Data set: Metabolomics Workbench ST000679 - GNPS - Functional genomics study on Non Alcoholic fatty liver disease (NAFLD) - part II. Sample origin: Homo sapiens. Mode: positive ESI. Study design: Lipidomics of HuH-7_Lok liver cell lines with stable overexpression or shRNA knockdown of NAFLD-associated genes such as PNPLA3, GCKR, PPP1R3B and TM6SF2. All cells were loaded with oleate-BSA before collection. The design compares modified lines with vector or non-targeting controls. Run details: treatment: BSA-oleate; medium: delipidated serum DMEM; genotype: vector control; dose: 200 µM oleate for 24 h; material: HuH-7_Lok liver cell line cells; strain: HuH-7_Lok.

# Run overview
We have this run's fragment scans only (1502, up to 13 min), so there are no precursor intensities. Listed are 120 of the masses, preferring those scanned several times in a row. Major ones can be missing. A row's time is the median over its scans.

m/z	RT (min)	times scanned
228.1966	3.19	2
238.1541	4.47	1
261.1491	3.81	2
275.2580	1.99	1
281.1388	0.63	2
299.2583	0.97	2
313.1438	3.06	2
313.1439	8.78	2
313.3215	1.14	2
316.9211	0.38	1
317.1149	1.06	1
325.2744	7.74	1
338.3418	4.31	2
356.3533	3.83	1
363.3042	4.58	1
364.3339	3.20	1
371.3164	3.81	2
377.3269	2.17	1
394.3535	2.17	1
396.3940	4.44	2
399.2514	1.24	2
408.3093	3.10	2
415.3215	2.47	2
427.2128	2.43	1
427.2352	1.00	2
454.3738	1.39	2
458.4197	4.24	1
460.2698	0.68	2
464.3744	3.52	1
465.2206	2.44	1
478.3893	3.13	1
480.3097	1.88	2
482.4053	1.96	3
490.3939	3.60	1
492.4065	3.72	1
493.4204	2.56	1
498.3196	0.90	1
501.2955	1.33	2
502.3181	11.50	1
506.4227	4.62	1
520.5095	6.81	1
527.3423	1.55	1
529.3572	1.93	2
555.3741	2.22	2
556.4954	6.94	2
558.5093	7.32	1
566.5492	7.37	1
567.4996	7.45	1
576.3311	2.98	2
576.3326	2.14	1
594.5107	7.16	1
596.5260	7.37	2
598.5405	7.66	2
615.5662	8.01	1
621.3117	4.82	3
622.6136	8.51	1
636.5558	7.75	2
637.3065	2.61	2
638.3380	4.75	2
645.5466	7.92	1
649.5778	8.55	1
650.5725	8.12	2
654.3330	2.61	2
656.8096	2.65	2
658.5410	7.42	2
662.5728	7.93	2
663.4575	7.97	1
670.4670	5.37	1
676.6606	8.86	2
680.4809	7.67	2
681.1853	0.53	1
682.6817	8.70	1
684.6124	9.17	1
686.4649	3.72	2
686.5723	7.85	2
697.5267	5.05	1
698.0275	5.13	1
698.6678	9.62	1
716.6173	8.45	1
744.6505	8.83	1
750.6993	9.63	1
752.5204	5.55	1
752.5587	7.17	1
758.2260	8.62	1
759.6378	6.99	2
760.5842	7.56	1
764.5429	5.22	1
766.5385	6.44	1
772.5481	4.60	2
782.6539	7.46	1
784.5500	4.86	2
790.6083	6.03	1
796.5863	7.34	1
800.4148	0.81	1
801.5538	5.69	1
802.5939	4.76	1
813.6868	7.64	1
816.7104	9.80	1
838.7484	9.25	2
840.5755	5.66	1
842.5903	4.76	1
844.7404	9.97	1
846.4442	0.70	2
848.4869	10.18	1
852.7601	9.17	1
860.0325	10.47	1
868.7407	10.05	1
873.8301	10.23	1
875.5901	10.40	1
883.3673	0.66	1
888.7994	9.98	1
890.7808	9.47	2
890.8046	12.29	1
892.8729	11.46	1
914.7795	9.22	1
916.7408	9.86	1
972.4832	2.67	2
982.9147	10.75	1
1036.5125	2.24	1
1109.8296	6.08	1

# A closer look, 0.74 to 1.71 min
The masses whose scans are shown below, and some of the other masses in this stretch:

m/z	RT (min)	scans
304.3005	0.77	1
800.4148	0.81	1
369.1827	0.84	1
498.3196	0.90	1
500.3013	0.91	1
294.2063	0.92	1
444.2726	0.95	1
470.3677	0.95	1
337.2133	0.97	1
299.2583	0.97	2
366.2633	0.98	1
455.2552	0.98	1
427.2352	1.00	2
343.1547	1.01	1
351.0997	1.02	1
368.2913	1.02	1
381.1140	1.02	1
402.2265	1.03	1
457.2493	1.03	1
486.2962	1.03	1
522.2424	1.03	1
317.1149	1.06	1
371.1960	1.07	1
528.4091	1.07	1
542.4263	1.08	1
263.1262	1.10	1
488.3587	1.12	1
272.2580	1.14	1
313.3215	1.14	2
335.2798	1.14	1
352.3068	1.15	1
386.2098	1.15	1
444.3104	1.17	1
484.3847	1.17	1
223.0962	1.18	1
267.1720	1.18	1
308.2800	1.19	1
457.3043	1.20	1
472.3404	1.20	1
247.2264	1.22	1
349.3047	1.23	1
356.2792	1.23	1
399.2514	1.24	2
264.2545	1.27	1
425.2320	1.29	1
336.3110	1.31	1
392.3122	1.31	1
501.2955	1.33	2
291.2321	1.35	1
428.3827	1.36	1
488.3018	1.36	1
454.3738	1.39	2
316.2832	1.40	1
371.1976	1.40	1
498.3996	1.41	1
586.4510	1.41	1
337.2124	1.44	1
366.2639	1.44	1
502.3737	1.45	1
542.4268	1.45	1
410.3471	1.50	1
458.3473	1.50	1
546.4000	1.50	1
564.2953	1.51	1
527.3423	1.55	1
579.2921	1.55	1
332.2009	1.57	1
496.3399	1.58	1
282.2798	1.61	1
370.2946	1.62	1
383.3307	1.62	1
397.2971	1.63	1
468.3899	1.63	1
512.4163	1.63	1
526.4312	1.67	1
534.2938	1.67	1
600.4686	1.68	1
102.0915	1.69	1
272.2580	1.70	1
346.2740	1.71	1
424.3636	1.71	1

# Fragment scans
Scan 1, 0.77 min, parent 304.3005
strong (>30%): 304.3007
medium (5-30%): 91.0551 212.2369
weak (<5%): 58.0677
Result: Assigned product ions: 212.2369 C14H30N+, 91.0551 C7H7+. [M]+ of C21H38N: Benzododecinium, CCCCCCCCCCCC[N+](C)(C)Cc1ccccc1, or an isomer much like it. Likely class: Benzene and substituted derivatives.

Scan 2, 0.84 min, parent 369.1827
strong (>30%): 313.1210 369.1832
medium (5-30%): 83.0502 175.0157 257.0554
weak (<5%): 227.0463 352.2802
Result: Losses from the precursor: C4H8 to 313.1210. Candidate ion formulas, none certain: C24H26NaO2+ 0.10. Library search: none.

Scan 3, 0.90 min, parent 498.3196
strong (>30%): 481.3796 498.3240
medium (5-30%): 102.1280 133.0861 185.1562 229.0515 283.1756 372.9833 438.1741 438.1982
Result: Low-mass fragments fit 133.0861 C6H13O3+, 102.1280 C6H16N+. Possible markers: 133.0861 (polyethylene glycol unit). No confident formula. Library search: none.

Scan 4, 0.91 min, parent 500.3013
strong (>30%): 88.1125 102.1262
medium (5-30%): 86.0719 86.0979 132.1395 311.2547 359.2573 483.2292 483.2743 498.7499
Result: Losses from the precursor: NH3 to 483.2743. Low-mass fragments fit 88.1125 C5H14N+. No confident formula. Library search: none.

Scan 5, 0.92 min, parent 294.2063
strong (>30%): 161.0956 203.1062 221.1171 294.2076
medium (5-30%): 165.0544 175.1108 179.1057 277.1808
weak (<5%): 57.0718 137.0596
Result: Fragment formulas: 277.1808 C17H25O3+, 221.1171 C13H17O3+, 179.1057 C11H15O2+, 175.1108 C12H15O+, 165.0544 C9H9O3+, 161.0956 C11H13O+. The ion is C17H28NO3+. Likely class: Benzene and substituted derivatives.

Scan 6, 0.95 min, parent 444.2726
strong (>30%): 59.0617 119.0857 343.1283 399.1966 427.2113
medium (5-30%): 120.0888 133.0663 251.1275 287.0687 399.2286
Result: Low-mass fragments fit 119.0857 C9H11+. No confident formula. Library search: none.

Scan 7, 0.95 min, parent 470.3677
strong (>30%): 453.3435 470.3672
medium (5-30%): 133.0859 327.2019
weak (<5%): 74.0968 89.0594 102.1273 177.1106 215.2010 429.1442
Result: Assigned ions: 453.3435 C23H49O8+, 327.2019 C14H31O8+. Ion C23H52NO8+, likely [M+NH4]+ of C23H48O8; structure open. Likely class: Organooxygen compounds.
Chance of each structure for C23H48O8 [M+NH4]+:
0.45 CCCCCCCCCOCCOCCOCCOCCOCCOCCOCCO
0.55 something else

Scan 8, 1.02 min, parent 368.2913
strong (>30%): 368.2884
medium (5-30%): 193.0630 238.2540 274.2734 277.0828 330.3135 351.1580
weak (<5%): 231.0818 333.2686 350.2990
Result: No confident formula. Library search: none.

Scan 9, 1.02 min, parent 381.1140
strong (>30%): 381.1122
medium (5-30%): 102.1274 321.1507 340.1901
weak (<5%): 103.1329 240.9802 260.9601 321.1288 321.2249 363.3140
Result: Low-mass fragments fit 102.1274 C6H16N+. No confident formula. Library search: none.

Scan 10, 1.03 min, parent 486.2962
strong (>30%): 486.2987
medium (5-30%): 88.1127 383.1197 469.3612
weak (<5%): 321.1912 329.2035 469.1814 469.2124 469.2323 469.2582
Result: Low-mass fragments fit 88.1127 C5H14N+. No confident formula. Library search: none.

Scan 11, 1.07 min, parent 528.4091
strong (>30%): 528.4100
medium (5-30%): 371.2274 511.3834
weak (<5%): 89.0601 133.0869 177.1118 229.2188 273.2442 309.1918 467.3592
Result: Losses from the precursor: NH3 to 511.3834. Fragment formulas: 511.3834 C26H55O9+, 371.2274 C16H35O9+, 133.0869 C6H13O3+. [M+NH4]+ of C26H54O9; a weak lead is CCCCCCCCCCOCCOCCOCCOCCOCCOCCOCCOCCO or something close to it. Likely class: Organooxygen compounds.

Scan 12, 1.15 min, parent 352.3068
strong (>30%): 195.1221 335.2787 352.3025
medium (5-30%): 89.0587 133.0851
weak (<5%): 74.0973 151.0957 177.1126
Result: Peaks explained: 335.2787 C18H39O5+, 195.1221 C8H19O5+. Ion C18H42NO5+, likely [M+NH4]+ of C18H38O5; structure open.
Chance of each structure for C18H38O5 [M+NH4]+:
0.49 2-[2-[2-(2-decoxyethoxy)ethoxy]ethoxy]ethanol, CCCCCCCCCCOCCOCCOCCOCCO
0.04 2-[2-[2-[2-(8-methylnonoxy)ethoxy]ethoxy]ethoxy]ethanol, CC(C)CCCCCCCOCCOCCOCCOCCO
0.47 something else

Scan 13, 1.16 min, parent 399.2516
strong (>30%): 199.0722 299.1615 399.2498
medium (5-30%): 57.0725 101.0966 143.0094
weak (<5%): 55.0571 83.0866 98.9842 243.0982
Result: Assigned ions: 299.1615 C12H28O6P+, 199.0722 C6H16O5P+. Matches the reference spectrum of Tri(butoxyethyl)phosphate. Formula C18H39O7P, ion [M+H]+, structure CCCCOCCOP(=O)(OCCOCCCC)OCCOCCCC.

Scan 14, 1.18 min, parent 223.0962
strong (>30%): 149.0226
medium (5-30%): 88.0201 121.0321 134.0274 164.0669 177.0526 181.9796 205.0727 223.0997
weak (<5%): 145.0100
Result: Best ion formula, uncertain: C12H15O4+. The call may need more than this one scan.
Chance of each structure for C12H14O4 [M+H]+:
0.49 Diethyl phthalate, CCOC(=O)c1ccccc1C(=O)OCC
0.51 something else

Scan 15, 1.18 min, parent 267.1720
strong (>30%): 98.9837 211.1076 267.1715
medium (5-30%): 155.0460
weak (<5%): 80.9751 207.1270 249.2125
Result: Assigned ions: 155.0460 C4H12O4P+, 98.9837 H4O4P+. Tributyl phosphate, CCCCOP(=O)(OCCCC)OCCCC; C12H27O4P, [M+H]+. No standard was run. Likely class: Organic phosphoric acids and derivatives.
Chance of each structure for C12H27O4P [M+H]+:
0.92 Tributyl phosphate, CCCCOP(=O)(OCCCC)OCCCC
0.08 something else

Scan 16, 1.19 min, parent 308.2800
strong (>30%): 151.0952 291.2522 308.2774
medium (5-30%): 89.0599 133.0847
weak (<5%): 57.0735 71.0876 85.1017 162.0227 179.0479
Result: The ion is C16H38NO4+. This ion alone may not settle the call.

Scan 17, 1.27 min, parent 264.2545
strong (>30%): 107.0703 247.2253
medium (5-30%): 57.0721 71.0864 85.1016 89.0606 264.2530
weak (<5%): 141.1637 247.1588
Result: Assigned ions: 247.2253 C14H31O3+, 107.0703 C4H11O3+, 85.1016 C6H13+, 71.0864 C5H11+. Ion C14H34NO3+, likely [M+NH4]+ of C14H30O3; structure open.
Chance of each structure for C14H30O3 [M+NH4]+:
0.42 2-(2-decoxyethoxy)ethanol, CCCCCCCCCCOCCOCCO
0.05 2-[2-(8-methylnonoxy)ethoxy]ethanol, CC(C)CCCCCCCOCCOCCO
0.04 2-[2-(3-methylnonoxy)ethoxy]ethanol, CCCCCCC(C)CCOCCOCCO
0.03 2-[2-(7-methylnonoxy)ethoxy]ethanol, CCC(C)CCCCCCOCCOCCO
0.46 something else

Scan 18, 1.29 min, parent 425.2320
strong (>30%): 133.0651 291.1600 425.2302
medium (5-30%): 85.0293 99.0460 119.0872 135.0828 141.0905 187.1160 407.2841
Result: Low-mass fragments fit 85.0293 C4H5O2+. No confident formula. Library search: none.

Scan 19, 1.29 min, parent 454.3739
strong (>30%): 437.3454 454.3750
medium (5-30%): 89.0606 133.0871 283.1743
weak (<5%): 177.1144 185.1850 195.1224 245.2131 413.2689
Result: Fragment formulas: 437.3454 C23H49O7+, 283.1743 C12H27O7+, 195.1224 C8H19O5+, 89.0606 C4H9O2+. Ion C23H52NO7+, likely [M+NH4]+ of C23H48O7; structure open. Likely class: Organooxygen compounds.
Chance of each structure for C23H48O7 [M+NH4]+:
0.39 CCCCCCCCCCCOCCOCCOCCOCCOCCOCCO
0.03 CCCCCCCCCC(C)OCCOCCOCCOCCOCCOCCO (in silico)
0.58 something else

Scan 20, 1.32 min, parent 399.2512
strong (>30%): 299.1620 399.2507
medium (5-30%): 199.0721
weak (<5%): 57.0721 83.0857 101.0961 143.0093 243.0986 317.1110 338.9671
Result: Assigned ions: 299.1620 C12H28O6P+, 199.0721 C6H16O5P+, 143.0093 C2H8O5P+, 101.0961 C6H13O+. Putatively Tri(butoxyethyl)phosphate (C18H39O7P, [M+H]+): CCCCOCCOP(=O)(OCCOCCCC)OCCOCCCC Alternative with the same formula: CCCCOC(C)OP(=O)(OC(C)OCCCC)OC(C)OCCCC.

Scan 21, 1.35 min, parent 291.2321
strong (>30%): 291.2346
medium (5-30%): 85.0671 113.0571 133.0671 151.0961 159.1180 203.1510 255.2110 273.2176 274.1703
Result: Losses from the precursor: 2 H2O to 255.2110. No confident formula. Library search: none.

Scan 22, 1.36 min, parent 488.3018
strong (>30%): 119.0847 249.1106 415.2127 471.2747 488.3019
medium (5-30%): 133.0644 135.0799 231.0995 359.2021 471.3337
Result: Losses from the precursor: NH3 to 471.2747. Peaks explained: 471.2747 C28H39O6+, 415.2127 C24H31O6+, 249.1106 C14H17O4+. Best ion formula, uncertain: C28H42NO6+.

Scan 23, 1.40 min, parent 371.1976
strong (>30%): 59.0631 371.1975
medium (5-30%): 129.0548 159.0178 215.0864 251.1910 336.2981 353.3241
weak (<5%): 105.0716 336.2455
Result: No confident formula. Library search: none.

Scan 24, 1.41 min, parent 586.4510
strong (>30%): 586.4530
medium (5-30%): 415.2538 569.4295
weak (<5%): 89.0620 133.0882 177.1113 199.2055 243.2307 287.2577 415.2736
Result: Fragment formulas: 415.2538 C18H39O10+, 243.2307 C15H31O2+, 199.2055 C13H27O+, 177.1113 C8H17O4+. Ion C29H64NO10+, likely [M+NH4]+ of C29H60O10; structure open.

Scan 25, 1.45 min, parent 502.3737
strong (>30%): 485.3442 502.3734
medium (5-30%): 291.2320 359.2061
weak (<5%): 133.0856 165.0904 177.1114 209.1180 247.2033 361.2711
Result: Fragment formulas: 485.3442 C27H49O7+, 359.2061 C18H31O7+. Ion C27H52NO7+, likely [M+NH4]+ of C27H48O7; structure open. Likely class: Benzene and substituted derivatives.
Chance of each structure for C27H48O7 [M+NH4]+:
0.13 CCCCCCC(C)(C)c1ccc(OCCOCCOCCOCCOCCOCCO)cc1
0.12 CCCCCCCCCc1ccc(OCCOCCOCCOCCOCCOCCO)cc1
0.75 something else

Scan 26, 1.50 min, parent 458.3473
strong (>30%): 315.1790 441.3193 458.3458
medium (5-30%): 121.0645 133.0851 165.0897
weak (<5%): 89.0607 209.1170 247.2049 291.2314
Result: Assigned product ions: 441.3193 C25H45O6+, 315.1790 C16H27O6+, 121.0645 C8H9O+. Ion C25H48NO6+, likely [M+NH4]+ of C25H44O6; structure open. Likely class: Benzene and substituted derivatives.
Chance of each structure for C25H44O6 [M+NH4]+:
0.50 CCCCCCC(C)(C)c1ccc(OCCOCCOCCOCCOCCO)cc1
0.06 CCCCCCCCCc1ccc(OCCOCCOCCOCCOCCO)cc1
0.04 CCC(C)CCC(CC)c1ccc(OCCOCCOCCOCCOCCO)cc1
0.04 CCCCCC(C)(CC)c1ccc(OCCOCCOCCOCCOCCO)cc1
0.36 something else

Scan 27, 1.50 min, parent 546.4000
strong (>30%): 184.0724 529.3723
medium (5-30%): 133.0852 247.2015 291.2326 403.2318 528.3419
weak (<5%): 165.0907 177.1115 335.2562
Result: Losses from the precursor: NH3 to 529.3723. No confident formula. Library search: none.

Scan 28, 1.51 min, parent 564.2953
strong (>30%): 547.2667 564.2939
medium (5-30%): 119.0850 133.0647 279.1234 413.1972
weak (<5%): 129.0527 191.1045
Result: Losses from the precursor: NH3 to 547.2667. Assigned product ions: 547.2667 C33H39O7+, 413.1972 C24H29O6+, 279.1234 C15H19O5+, 119.0850 C9H11+. Best ion formula, uncertain: C33H42NO7+.

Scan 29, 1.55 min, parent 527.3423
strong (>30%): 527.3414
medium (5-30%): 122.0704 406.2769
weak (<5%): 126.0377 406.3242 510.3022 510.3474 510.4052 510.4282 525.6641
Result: Peaks explained: 406.2769 C24H40NO2S+, 126.0377 C6H8NS+, 122.0704 C6H8N3+. Ion C30H47N4O2S+, likely [M]+ of C30H47N4O2S; structure open. Likely class: Diazines.
Chance of each structure for C30H47N4O2S [M]+:
0.13 CCCCCC=CCC=CCCCCCCCC(=O)OCCc1sc[n+](Cc2cnc(C)nc2N)c1C (in silico)
0.06 CCCCCC=CCC=CCCCCCCCC(=O)Nc1nc(C)ncc1C[n+]1csc(CCO)c1C (in silico)
0.81 something else

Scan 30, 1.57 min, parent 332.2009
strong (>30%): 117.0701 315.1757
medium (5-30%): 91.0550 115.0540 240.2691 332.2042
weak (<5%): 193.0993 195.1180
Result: Assigned ions: 315.1757 C23H23O+, 117.0701 C9H9+, 115.0540 C9H7+, 91.0550 C7H7+. Best ion formula, uncertain: C23H26NO+.

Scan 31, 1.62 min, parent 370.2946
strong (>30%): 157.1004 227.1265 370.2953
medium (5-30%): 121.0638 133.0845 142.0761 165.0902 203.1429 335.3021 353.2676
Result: Peaks explained: 353.2676 C21H37O4+, 227.1265 C12H19O4+, 157.1004 C12H13+. Ion C21H40NO4+, likely [M+NH4]+ of C21H36O4; structure open.
Chance of each structure for C21H36O4 [M+NH4]+:
0.38 CCCCCCC(C)(C)c1ccc(OCCOCCOCCO)cc1
0.62 something else

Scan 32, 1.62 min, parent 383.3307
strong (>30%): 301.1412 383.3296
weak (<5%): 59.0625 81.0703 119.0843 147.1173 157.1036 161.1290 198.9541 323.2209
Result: Best ion formula, uncertain: C27H43O+. The call may need more than this one scan.

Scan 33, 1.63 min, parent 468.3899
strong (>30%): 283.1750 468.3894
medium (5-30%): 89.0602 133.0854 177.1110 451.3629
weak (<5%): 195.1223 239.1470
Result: Peaks explained: 451.3629 C24H51O7+, 283.1750 C12H27O7+. Ion C24H54NO7+, likely [M+NH4]+ of C24H50O7; structure open. Likely class: Organooxygen compounds.
Chance of each structure for C24H50O7 [M+NH4]+:
0.45 Hexaethylene glycol monododecyl ether, CCCCCCCCCCCCOCCOCCOCCOCCOCCOCCO
0.04 CCCCCCCCCCC(C)OCCOCCOCCOCCOCCOCCO (in silico)
0.03 CCCCCCCC(CCCC)OCCOCCOCCOCCOCCOCCO
0.48 something else

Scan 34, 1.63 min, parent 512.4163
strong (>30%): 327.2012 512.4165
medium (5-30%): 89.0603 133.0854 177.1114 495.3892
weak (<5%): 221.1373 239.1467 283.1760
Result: Peaks explained: 495.3892 C26H55O8+, 327.2012 C14H31O8+, 177.1114 C8H17O4+, 133.0854 C6H13O3+. Ion C26H58NO8+, likely [M+NH4]+ of C26H54O8; structure open. Likely class: Organooxygen compounds.
Chance of each structure for C26H54O8 [M+NH4]+:
0.18 Dodecylheptaglycol, CCCCCCCCCCCCOCCOCCOCCOCCOCCOCCOCCO
0.07 CCCCCCCCCCC(C)OCCOCCOCCOCCOCCOCCOCCO (in silico)
0.06 CCCCCCCC(CCCC)OCCOCCOCCOCCOCCOCCOCCO
0.69 something else

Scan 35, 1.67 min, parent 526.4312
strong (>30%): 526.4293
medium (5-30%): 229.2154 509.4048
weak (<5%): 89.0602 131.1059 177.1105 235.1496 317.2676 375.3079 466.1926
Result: Losses from the precursor: NH3 to 509.4048. Best ion formula, uncertain: C27H60NO8+. The call may need more than this one scan.

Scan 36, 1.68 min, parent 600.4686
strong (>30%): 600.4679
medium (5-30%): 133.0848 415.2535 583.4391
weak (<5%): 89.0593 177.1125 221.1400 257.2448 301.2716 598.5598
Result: Losses from the precursor: NH3 to 583.4391. Assigned product ions: 583.4391 C30H63O10+, 415.2535 C18H39O10+. Likely Polidocanol, CCCCCCCCCCCCOCCOCCOCCOCCOCCOCCOCCOCCOCCO or a close isomer (C30H62O10, [M+NH4]+). Likely class: Organooxygen compounds.

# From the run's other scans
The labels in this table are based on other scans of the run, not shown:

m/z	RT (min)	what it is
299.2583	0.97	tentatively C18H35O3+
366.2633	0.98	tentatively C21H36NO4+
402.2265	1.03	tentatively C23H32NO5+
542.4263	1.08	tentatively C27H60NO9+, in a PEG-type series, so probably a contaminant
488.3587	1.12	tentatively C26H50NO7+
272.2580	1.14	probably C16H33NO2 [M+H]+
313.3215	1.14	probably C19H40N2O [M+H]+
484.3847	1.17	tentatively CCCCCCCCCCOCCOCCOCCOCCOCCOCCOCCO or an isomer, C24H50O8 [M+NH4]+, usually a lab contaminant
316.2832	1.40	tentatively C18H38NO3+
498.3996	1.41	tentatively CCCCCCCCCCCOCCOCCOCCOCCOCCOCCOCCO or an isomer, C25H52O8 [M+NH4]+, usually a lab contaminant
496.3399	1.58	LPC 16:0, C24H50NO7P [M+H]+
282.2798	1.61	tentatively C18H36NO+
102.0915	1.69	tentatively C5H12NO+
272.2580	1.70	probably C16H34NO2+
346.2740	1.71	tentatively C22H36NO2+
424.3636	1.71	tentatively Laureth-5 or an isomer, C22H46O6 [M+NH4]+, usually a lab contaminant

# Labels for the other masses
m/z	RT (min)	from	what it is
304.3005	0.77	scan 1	Benzododecinium or an isomer, C21H38N [M]+, usually a lab contaminant
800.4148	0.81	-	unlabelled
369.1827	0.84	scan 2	unlabelled
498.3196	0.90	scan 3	unlabelled
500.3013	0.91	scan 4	unlabelled
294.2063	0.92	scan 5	C17H28NO3+
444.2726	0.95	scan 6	unlabelled
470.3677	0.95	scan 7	probably C23H48O8 [M+NH4]+
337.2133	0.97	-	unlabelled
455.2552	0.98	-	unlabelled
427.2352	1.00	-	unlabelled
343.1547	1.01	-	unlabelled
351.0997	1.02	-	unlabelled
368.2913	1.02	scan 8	unlabelled
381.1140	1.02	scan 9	unlabelled
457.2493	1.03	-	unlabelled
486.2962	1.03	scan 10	unlabelled
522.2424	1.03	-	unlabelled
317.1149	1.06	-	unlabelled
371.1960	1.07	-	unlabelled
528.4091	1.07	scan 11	tentatively CCCCCCCCCCOCCOCCOCCOCCOCCOCCOCCOCCO or an isomer, C26H54O9 [M+NH4]+, usually a lab contaminant
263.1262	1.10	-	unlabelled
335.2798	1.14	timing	probably [M+H]+ of the molecule that gives 352.3068 (C18H38O5), in a PEG-type series, so probably a contaminant
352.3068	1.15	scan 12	probably C18H38O5 [M+NH4]+, in a PEG-type series, so probably a contaminant
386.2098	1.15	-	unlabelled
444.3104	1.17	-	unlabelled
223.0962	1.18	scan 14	tentatively C12H15O4+
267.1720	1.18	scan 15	Tributyl phosphate, C12H27O4P [M+H]+, usually a lab contaminant
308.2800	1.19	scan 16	probably C16H38NO4+, in a PEG-type series, so probably a contaminant
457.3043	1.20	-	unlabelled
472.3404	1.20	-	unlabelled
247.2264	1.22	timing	probably [M+H]+ of the molecule that gives 264.2545 (C14H30O3), in a PEG-type series, so probably a contaminant
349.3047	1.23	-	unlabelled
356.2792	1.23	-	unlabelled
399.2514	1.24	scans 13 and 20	putatively Tri(butoxyethyl)phosphate, C18H39O7P [M+H]+, usually a lab contaminant
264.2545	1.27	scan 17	probably C14H30O3 [M+NH4]+, in a PEG-type series, so probably a contaminant
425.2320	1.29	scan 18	unlabelled
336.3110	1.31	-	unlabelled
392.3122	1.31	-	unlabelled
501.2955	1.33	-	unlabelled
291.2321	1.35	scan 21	unlabelled
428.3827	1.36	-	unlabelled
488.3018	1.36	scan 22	tentatively C28H42NO6+
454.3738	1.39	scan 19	probably C23H48O7 [M+NH4]+, in a PEG-type series, so probably a contaminant
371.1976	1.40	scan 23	unlabelled
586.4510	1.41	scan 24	probably C29H60O10 [M+NH4]+, in a PEG-type series, so probably a contaminant
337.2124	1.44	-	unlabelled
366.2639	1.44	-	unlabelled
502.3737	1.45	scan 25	probably C27H48O7 [M+NH4]+, in a PEG-type series, so probably a contaminant
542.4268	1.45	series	likely an ethoxylated polymer, in a series with steps of C2H4O
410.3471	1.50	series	likely an ethoxylated polymer, in a series with steps of C2H4O
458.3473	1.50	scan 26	probably C25H44O6 [M+NH4]+, in a PEG-type series, so probably a contaminant
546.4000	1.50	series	likely an ethoxylated polymer, in a series with steps of C2H4O
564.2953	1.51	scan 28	tentatively C33H42NO7+
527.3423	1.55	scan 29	probably C30H47N4O2S [M]+
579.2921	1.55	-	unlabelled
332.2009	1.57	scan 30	tentatively C23H26NO+
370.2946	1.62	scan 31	probably C21H36O4 [M+NH4]+, in a PEG-type series, so probably a contaminant
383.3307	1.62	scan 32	tentatively C27H43O+
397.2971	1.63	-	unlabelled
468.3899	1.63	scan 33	probably C24H50O7 [M+NH4]+, in a PEG-type series, so probably a contaminant
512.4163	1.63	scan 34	probably C26H54O8 [M+NH4]+, in a PEG-type series, so probably a contaminant
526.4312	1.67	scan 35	tentatively C27H60NO8+, in a PEG-type series, so probably a contaminant
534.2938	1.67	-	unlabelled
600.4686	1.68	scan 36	likely Polidocanol or an isomer, C30H62O10 [M+NH4]+, usually a lab contaminant

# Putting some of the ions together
- At 1.15 min, 2 masses probably come from one molecule, C18H38O5, in a PEG-type series, so probably a contaminant: 352.3068 [M+NH4]+ and 335.2798 [M+H]+.
- At 1.27 min, 2 masses probably come from one molecule, C14H30O3, in a PEG-type series, so probably a contaminant: 264.2545 [M+NH4]+ and 247.2264 [M+H]+.